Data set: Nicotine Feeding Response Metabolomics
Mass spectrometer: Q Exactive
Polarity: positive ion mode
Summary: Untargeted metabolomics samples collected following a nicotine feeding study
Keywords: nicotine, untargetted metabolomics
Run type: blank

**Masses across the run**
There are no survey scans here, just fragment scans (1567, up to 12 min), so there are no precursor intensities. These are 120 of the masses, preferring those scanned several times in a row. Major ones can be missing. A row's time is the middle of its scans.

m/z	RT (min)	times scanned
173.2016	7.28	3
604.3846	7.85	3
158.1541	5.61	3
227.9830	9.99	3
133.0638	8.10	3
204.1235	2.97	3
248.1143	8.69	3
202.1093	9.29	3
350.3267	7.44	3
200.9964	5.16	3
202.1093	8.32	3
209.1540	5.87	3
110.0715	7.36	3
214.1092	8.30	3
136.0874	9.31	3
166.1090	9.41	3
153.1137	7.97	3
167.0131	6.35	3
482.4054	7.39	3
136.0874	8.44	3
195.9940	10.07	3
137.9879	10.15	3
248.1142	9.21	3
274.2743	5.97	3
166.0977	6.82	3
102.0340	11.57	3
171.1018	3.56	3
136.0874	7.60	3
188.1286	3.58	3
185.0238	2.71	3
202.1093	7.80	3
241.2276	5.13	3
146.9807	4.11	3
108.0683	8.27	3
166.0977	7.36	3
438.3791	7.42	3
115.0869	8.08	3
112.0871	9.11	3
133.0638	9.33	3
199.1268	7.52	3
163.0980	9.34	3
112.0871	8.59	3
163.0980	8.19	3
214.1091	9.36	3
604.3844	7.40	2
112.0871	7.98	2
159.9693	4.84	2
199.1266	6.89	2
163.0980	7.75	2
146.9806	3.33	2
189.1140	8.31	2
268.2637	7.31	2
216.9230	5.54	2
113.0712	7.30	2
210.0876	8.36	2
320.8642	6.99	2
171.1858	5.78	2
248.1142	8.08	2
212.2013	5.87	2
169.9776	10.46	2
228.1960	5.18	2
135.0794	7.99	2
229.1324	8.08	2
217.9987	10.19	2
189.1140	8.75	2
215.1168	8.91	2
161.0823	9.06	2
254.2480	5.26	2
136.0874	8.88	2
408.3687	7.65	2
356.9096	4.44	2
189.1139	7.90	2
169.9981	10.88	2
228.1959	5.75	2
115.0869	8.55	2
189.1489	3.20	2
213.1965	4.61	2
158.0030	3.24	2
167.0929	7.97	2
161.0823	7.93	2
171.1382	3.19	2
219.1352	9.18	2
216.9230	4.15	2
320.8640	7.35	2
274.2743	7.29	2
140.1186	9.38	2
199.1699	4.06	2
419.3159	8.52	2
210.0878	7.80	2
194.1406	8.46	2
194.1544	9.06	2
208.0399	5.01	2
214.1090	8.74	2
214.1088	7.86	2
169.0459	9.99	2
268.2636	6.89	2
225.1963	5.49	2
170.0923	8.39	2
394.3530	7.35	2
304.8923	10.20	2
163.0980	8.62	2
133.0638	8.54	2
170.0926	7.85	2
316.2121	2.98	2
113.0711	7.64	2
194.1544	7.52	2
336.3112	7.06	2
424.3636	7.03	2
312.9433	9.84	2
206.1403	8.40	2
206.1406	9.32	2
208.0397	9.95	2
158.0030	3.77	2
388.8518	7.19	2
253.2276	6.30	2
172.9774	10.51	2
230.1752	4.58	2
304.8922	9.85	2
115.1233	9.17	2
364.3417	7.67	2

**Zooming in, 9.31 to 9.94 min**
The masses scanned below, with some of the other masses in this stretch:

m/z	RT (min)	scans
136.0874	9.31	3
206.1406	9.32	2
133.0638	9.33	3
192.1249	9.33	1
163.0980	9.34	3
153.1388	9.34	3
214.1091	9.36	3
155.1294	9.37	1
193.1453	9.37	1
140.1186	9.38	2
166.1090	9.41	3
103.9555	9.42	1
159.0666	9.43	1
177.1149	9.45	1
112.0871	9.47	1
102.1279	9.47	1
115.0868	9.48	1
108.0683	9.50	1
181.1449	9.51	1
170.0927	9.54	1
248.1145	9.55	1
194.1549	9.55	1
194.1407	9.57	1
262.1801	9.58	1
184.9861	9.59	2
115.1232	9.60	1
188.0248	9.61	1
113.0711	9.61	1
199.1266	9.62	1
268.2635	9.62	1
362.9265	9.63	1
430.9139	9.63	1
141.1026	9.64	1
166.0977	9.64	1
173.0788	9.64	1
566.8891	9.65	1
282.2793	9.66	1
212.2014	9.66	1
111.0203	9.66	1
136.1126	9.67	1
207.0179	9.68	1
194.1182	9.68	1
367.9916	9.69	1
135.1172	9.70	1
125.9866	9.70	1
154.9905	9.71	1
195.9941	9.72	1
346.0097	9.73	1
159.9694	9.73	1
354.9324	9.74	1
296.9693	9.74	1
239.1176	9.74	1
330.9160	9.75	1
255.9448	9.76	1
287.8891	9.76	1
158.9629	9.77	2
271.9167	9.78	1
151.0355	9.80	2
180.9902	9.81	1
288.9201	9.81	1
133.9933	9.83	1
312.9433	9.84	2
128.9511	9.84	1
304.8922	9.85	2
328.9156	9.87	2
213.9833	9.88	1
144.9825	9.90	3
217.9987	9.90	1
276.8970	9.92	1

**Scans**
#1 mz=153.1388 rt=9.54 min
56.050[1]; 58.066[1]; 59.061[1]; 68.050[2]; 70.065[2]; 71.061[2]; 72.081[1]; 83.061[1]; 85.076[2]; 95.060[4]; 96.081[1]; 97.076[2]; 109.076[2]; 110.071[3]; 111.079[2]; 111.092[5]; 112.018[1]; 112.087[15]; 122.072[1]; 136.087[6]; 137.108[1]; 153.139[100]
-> The ion is C9H17N2+. A better scan would help confirm this.

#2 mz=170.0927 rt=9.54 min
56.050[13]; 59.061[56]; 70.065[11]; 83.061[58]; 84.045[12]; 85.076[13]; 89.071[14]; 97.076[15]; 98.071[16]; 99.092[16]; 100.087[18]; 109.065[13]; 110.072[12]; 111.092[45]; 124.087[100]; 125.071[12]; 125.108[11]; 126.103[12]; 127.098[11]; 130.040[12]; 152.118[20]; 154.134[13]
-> Likely formula C7H11N3O2 ([M+H]+, ion C7H12N3O2+).
Fragment ions:
- 56.050: C3H6N+ (C4H6N2O2 lost)
- 59.061: C2H7N2+ (C5H5NO2 lost)
- 70.065: C4H8N+ (C3H4N2O2 lost)
- 83.061: C4H7N2+ (C3H5NO2 lost)
- 84.045: C4H6NO+ (C3H6N2O lost)
- 85.076: C4H9N2+ (C3H3NO2 lost)
- 89.071: C3H9N2O+ (C4H3NO lost)
- 97.076: C5H9N2+ (C2H3NO2 lost)
- 98.071: C4H8N3+ (C3H4O2 lost)
- 99.092: C5H11N2+ (C2HNO2 lost)
- 100.087: C4H10N3+ (C3H2O2 lost)
- 110.072: C5H8N3+ (C2H4O2 lost)
- 111.092: C6H11N2+ (CHNO2 lost)
- 124.087: C6H10N3+ (CH2O2 lost)
- 125.071: C6H9N2O+ (CH3NO lost)
- 126.103: C6H12N3+ (CO2 lost)
Chance of each structure:
- 1-Methyl-L-histidine, Cn1cnc(CC(N)C(=O)O)c1 as [M+H]+ 0.06
- 3-methylhistidine, C[n+]1c[nH]cc1CC(N)C(=O)O as [M+H]+ 0.06
- 2-(1H-imidazol-5-ylmethylamino)propanoic acid, CC(NCc1cnc[nH]1)C(=O)O as [M+H]+ 0.04
- none of these 0.84

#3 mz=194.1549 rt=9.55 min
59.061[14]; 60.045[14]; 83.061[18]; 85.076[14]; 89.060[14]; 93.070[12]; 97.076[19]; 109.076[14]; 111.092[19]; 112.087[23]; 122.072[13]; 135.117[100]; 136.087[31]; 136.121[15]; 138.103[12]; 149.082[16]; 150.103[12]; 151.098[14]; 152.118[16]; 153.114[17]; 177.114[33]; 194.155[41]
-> Best ion formula, uncertain: C12H20NO+. A better scan would help confirm this.

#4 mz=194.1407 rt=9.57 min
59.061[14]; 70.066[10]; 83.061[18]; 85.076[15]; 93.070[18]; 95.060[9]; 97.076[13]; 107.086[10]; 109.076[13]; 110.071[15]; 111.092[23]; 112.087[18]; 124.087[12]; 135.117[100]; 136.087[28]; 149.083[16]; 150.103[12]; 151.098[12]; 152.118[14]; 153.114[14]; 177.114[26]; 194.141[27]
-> Best ion formula, uncertain: C9H16N5+. Another ion of the same compound would help confirm this.
Fragment ions:
- 59.061: C2H7N2+ (C7H9N3 lost)
- 70.066: C4H8N+ (C5H8N4 lost)
- 83.061: C4H7N2+ (C5H9N3 lost)
- 85.076: C4H9N2+ (C5H7N3 lost)
- 95.060: C5H7N2+ (C4H9N3 lost)
- 97.076: C5H9N2+ (C4H7N3 lost)
- 109.076: C6H9N2+ (C3H7N3 lost)
- 110.071: C5H8N3+ (C4H8N2 lost)
- 111.092: C6H11N2+ (C3H5N3 lost)
- 112.087: C5H10N3+ (C4H6N2 lost)
- 124.087: C6H10N3+ (C3H6N2 lost)
- 136.087: C7H10N3+ (C2H6N2 lost)
- 149.083: C7H9N4+ (C2H7N lost)
- 150.103: C8H12N3+ (CH4N2 lost)
- 151.098: C7H11N4+ (C2H5N lost)
- 152.118: C8H14N3+ (CH2N2 lost)
- 153.114: C7H13N4+ (C2H3N lost)
- 194.141: C9H16N5+ (precursor)

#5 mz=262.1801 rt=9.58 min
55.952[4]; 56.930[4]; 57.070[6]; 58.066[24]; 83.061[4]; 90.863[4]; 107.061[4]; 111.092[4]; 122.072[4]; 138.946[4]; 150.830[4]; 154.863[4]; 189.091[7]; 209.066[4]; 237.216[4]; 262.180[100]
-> Likely formula C16H23NO2 ([M+H]+, ion C16H24NO2+).

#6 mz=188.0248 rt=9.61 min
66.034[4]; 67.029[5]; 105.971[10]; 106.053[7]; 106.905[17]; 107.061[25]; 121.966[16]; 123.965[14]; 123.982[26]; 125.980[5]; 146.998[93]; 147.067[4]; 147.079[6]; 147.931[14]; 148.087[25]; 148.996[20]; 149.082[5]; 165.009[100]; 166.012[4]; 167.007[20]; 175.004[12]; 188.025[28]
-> Probably not a sample metabolite as such: iron adduct ion, FeC5H12N2O2+.

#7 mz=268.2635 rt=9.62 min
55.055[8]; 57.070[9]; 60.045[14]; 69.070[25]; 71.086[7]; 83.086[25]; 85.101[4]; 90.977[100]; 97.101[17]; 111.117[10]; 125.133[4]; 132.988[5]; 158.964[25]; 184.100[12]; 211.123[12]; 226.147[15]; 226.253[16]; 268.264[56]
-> Best ion formula, uncertain: C17H34NO+. Much of the strong signal is not assigned to this ion.

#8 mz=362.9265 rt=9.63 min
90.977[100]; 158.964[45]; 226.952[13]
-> Likely salt cluster ion.

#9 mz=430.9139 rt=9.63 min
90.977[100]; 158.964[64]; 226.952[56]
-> Likely salt cluster ion.

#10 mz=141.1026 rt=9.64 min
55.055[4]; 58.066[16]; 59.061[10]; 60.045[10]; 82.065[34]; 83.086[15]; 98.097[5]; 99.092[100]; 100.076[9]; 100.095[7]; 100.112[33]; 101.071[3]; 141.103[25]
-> Likely formula C7H12N2O ([M+H]+, ion C7H13N2O+).
Fragment ions:
- 58.066: C3H8N+ (C4H5NO lost)
- 59.061: C2H7N2+ (C5H6O lost)
- 60.045: C2H6NO+ (C5H7N lost)
- 82.065: C5H8N+ (C2H5NO lost)
- 83.086: C6H11+ (CH2N2O lost)
- 98.097: C6H12N+ (HNCO lost)
- 99.092: C5H11N2+ (C2H2O lost)
- 100.076: C5H10NO+ (C2H3N lost)
- 141.103: C7H13N2O+ (precursor)

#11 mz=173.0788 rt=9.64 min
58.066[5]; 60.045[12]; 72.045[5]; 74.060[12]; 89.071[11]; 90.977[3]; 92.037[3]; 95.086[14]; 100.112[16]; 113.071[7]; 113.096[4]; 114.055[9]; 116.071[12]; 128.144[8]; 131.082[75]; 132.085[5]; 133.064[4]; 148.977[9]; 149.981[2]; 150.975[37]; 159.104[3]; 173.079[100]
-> Best ion formula, uncertain: C6H14NaO4+. The call may need more than this one scan. Much of the strong signal is not assigned to this ion.

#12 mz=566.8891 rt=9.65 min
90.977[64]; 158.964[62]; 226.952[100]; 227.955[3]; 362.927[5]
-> Likely salt cluster ion.

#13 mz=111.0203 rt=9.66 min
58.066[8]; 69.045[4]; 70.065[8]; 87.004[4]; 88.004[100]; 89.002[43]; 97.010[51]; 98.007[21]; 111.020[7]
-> No confident formula. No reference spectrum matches.

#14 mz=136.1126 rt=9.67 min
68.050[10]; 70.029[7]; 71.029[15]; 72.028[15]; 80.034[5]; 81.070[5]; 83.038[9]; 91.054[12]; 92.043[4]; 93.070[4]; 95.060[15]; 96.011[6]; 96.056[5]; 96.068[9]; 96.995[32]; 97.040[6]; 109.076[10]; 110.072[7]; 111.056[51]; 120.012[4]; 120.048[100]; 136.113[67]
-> The ion is C9H14N+. A better scan would help confirm this. Much of the strong signal is not assigned to this ion.

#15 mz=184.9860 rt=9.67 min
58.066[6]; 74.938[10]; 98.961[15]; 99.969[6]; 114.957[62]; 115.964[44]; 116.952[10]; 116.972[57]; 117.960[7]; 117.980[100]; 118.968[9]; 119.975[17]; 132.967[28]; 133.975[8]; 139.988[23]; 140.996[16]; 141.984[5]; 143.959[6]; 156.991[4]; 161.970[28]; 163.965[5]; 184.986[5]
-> Likely inorganic or metal-containing ion.

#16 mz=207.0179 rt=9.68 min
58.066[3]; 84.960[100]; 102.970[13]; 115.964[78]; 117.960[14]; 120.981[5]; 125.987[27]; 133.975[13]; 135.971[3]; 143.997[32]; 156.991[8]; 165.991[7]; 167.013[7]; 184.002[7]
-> Likely inorganic or metal-containing ion.

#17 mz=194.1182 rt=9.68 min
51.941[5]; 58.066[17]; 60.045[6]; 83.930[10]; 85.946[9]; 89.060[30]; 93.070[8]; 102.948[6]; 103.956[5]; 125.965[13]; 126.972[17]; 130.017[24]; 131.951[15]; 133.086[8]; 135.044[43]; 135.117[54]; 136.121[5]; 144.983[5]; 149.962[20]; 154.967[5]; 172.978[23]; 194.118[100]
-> Best ion formula, uncertain: C11H16NO2+. A better scan would help confirm this.
Fragment ions:
- 58.066: C3H8N+ (C8H8O2 lost)
- 60.045: C2H6NO+ (C9H10O lost)
- 93.070: C7H9+ (C4H7NO2 lost)
- 135.044: C8H7O2+ (C3H9N lost)
- 135.117: C10H15+ (CHNO2 lost)
- 194.118: C11H16NO2+ (precursor)
Chance of each structure:
- (3-carboxyphenyl)methyl-trimethylazanium, C[N+](C)(C)Cc1cccc(C(=O)O)c1 as [M]+ 0.24
- (4-carboxyphenyl)methyl-trimethylazanium, C[N+](C)(C)Cc1ccc(C(=O)O)cc1 as [M]+ 0.13
- 1,3-Benzodioxolylbutanamine, CCC(N)Cc1ccc2c(c1)OCO2 as [M+H]+ 0.05
- none of these 0.58

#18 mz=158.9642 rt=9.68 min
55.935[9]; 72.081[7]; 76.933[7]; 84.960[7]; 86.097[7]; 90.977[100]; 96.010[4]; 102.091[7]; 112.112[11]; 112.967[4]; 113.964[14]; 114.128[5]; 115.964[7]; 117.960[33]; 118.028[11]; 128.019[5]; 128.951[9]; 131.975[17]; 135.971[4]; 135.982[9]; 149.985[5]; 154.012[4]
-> Likely salt cluster ion.

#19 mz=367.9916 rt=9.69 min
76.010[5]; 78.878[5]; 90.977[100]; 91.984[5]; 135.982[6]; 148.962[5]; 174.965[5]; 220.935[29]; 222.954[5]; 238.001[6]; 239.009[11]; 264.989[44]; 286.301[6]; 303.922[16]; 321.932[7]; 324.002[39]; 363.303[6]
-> Likely metal adduct ion. A better scan would help confirm this.

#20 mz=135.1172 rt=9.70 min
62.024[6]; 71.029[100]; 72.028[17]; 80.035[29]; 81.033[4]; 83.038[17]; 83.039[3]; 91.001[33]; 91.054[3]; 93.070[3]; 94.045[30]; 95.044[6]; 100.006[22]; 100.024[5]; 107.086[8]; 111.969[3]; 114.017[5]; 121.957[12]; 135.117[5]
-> Best ion formula, uncertain: C10H15+. Possibly formed in the source. Much of the strong signal is not assigned to this ion.

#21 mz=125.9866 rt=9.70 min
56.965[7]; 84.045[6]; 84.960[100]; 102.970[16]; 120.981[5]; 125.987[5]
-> Probably not a sample metabolite as such: calcium adduct ion, CaC3H4NO2+.

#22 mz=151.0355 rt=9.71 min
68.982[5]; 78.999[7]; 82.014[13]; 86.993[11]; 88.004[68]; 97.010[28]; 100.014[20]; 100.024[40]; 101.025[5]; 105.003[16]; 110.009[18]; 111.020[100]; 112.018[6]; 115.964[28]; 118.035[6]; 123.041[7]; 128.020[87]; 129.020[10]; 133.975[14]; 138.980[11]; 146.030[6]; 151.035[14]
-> Probably not a sample metabolite as such: magnesium adduct ion, MgC5H7N2O2+. A better scan would help confirm this.

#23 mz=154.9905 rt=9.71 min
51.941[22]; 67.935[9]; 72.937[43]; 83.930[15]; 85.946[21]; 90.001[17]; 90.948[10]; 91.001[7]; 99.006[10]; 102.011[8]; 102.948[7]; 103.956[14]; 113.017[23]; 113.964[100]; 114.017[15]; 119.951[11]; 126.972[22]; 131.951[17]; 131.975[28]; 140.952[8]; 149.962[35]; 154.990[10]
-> Likely inorganic or metal-containing ion.

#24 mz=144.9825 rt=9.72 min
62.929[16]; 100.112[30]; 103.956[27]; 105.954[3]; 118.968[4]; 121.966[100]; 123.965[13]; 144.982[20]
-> Likely inorganic or metal-containing ion.

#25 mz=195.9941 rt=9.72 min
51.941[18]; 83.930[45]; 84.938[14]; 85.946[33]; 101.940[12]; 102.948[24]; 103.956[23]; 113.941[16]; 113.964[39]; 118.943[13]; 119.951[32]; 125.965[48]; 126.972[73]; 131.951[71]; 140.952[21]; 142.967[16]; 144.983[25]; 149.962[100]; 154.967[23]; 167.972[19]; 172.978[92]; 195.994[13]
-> Likely inorganic or metal-containing ion.

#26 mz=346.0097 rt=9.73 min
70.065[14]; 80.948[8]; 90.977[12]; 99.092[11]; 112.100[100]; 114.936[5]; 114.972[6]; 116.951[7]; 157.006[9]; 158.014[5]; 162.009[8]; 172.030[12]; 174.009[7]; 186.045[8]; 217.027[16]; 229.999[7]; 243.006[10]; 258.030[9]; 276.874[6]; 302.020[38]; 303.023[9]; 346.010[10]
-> Probably not a sample metabolite as such: iron adduct ion, FeC10H14N2O8+. A better scan would help confirm this.

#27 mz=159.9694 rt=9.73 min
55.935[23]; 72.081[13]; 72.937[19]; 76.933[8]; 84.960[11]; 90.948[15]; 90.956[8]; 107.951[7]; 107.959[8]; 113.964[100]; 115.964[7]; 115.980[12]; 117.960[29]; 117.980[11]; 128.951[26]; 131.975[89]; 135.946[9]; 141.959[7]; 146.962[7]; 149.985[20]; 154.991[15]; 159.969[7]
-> Likely inorganic or metal-containing ion.

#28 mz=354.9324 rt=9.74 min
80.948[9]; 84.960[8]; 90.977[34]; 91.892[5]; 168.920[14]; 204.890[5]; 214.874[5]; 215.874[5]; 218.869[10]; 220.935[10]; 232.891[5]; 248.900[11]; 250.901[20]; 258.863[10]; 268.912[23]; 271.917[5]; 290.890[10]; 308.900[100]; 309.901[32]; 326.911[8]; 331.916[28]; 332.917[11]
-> Likely inorganic or metal-containing ion.

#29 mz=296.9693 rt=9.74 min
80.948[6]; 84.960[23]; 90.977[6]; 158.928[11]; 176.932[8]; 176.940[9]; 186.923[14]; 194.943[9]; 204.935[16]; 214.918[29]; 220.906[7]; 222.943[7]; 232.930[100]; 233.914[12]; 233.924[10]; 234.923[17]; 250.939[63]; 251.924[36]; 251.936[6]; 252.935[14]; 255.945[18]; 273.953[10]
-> Likely inorganic or metal-containing ion.

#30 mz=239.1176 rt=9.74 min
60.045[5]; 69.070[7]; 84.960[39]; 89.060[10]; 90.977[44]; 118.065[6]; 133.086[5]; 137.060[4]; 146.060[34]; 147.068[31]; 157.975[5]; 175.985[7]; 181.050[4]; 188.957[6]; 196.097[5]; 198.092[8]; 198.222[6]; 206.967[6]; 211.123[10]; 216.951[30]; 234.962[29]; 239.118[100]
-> Best ion formula, uncertain: C15H15N2O+. The call may need more than this one scan.

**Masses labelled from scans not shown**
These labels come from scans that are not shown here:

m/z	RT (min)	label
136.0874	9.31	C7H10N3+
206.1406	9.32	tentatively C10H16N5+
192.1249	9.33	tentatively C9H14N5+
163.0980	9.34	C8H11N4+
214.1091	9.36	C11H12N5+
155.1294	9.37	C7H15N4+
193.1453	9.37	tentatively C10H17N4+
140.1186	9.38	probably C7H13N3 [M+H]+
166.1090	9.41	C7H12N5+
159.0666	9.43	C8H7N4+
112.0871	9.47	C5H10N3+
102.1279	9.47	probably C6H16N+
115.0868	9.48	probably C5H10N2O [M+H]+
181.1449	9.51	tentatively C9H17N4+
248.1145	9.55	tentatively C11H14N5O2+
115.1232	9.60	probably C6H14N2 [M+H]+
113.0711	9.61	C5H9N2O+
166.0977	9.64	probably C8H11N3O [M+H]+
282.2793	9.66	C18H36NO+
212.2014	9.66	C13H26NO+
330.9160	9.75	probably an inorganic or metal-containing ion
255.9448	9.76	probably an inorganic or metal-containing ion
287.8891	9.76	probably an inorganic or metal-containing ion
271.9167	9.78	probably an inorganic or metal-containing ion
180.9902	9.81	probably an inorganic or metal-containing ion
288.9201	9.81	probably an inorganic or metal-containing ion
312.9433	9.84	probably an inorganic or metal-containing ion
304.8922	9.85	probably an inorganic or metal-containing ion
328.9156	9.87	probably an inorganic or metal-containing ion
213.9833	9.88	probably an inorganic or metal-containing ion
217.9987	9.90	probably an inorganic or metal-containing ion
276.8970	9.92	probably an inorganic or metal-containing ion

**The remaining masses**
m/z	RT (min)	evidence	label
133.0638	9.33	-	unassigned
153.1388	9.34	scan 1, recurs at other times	probably C9H17N2+ (perhaps background, or a peak's tail)
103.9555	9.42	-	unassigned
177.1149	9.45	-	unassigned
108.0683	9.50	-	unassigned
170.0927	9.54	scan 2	probably C7H11N3O2 [M+H]+
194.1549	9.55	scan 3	tentatively C12H20NO+
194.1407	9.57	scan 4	tentatively C9H16N5+
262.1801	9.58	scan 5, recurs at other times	probably C16H23NO2 [M+H]+ (perhaps background, or a peak's tail)
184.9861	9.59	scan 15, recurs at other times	probably an inorganic or metal-containing ion (perhaps background, or a peak's tail)
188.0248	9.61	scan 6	probably an iron adduct ion
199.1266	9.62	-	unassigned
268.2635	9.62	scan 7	tentatively C17H34NO+ (the spectrum may be mixed)
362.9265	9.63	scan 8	probably a salt cluster ion
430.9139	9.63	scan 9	probably a salt cluster ion
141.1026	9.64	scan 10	probably C7H12N2O [M+H]+
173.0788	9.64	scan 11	tentatively C6H14NaO4+ (the spectrum may be mixed)
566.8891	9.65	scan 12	probably a salt cluster ion
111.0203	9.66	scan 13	unassigned
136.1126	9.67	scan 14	probably C9H14N+ (the spectrum may be mixed)
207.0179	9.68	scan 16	probably an inorganic or metal-containing ion
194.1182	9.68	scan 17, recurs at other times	tentatively C11H16NO2+ (perhaps background, or a peak's tail)
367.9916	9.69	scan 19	probably a metal adduct ion
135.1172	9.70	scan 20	tentatively C10H15+ (the spectrum may be mixed)
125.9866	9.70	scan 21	probably a calcium adduct ion
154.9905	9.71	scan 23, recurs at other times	probably an inorganic or metal-containing ion (perhaps background, or a peak's tail)
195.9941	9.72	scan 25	probably an inorganic or metal-containing ion
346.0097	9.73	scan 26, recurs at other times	probably an iron adduct ion (perhaps background, or a peak's tail)
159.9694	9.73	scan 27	probably an inorganic or metal-containing ion
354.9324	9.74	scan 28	probably an inorganic or metal-containing ion
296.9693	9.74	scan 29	probably an inorganic or metal-containing ion
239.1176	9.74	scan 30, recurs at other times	tentatively C15H15N2O+ (perhaps background, or a peak's tail)
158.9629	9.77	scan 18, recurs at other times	probably a salt cluster ion (perhaps background, or a peak's tail)
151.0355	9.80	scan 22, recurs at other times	probably a magnesium adduct ion (perhaps background, or a peak's tail)
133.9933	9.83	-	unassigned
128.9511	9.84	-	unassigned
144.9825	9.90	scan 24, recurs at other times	probably an inorganic or metal-containing ion (perhaps background, or a peak's tail)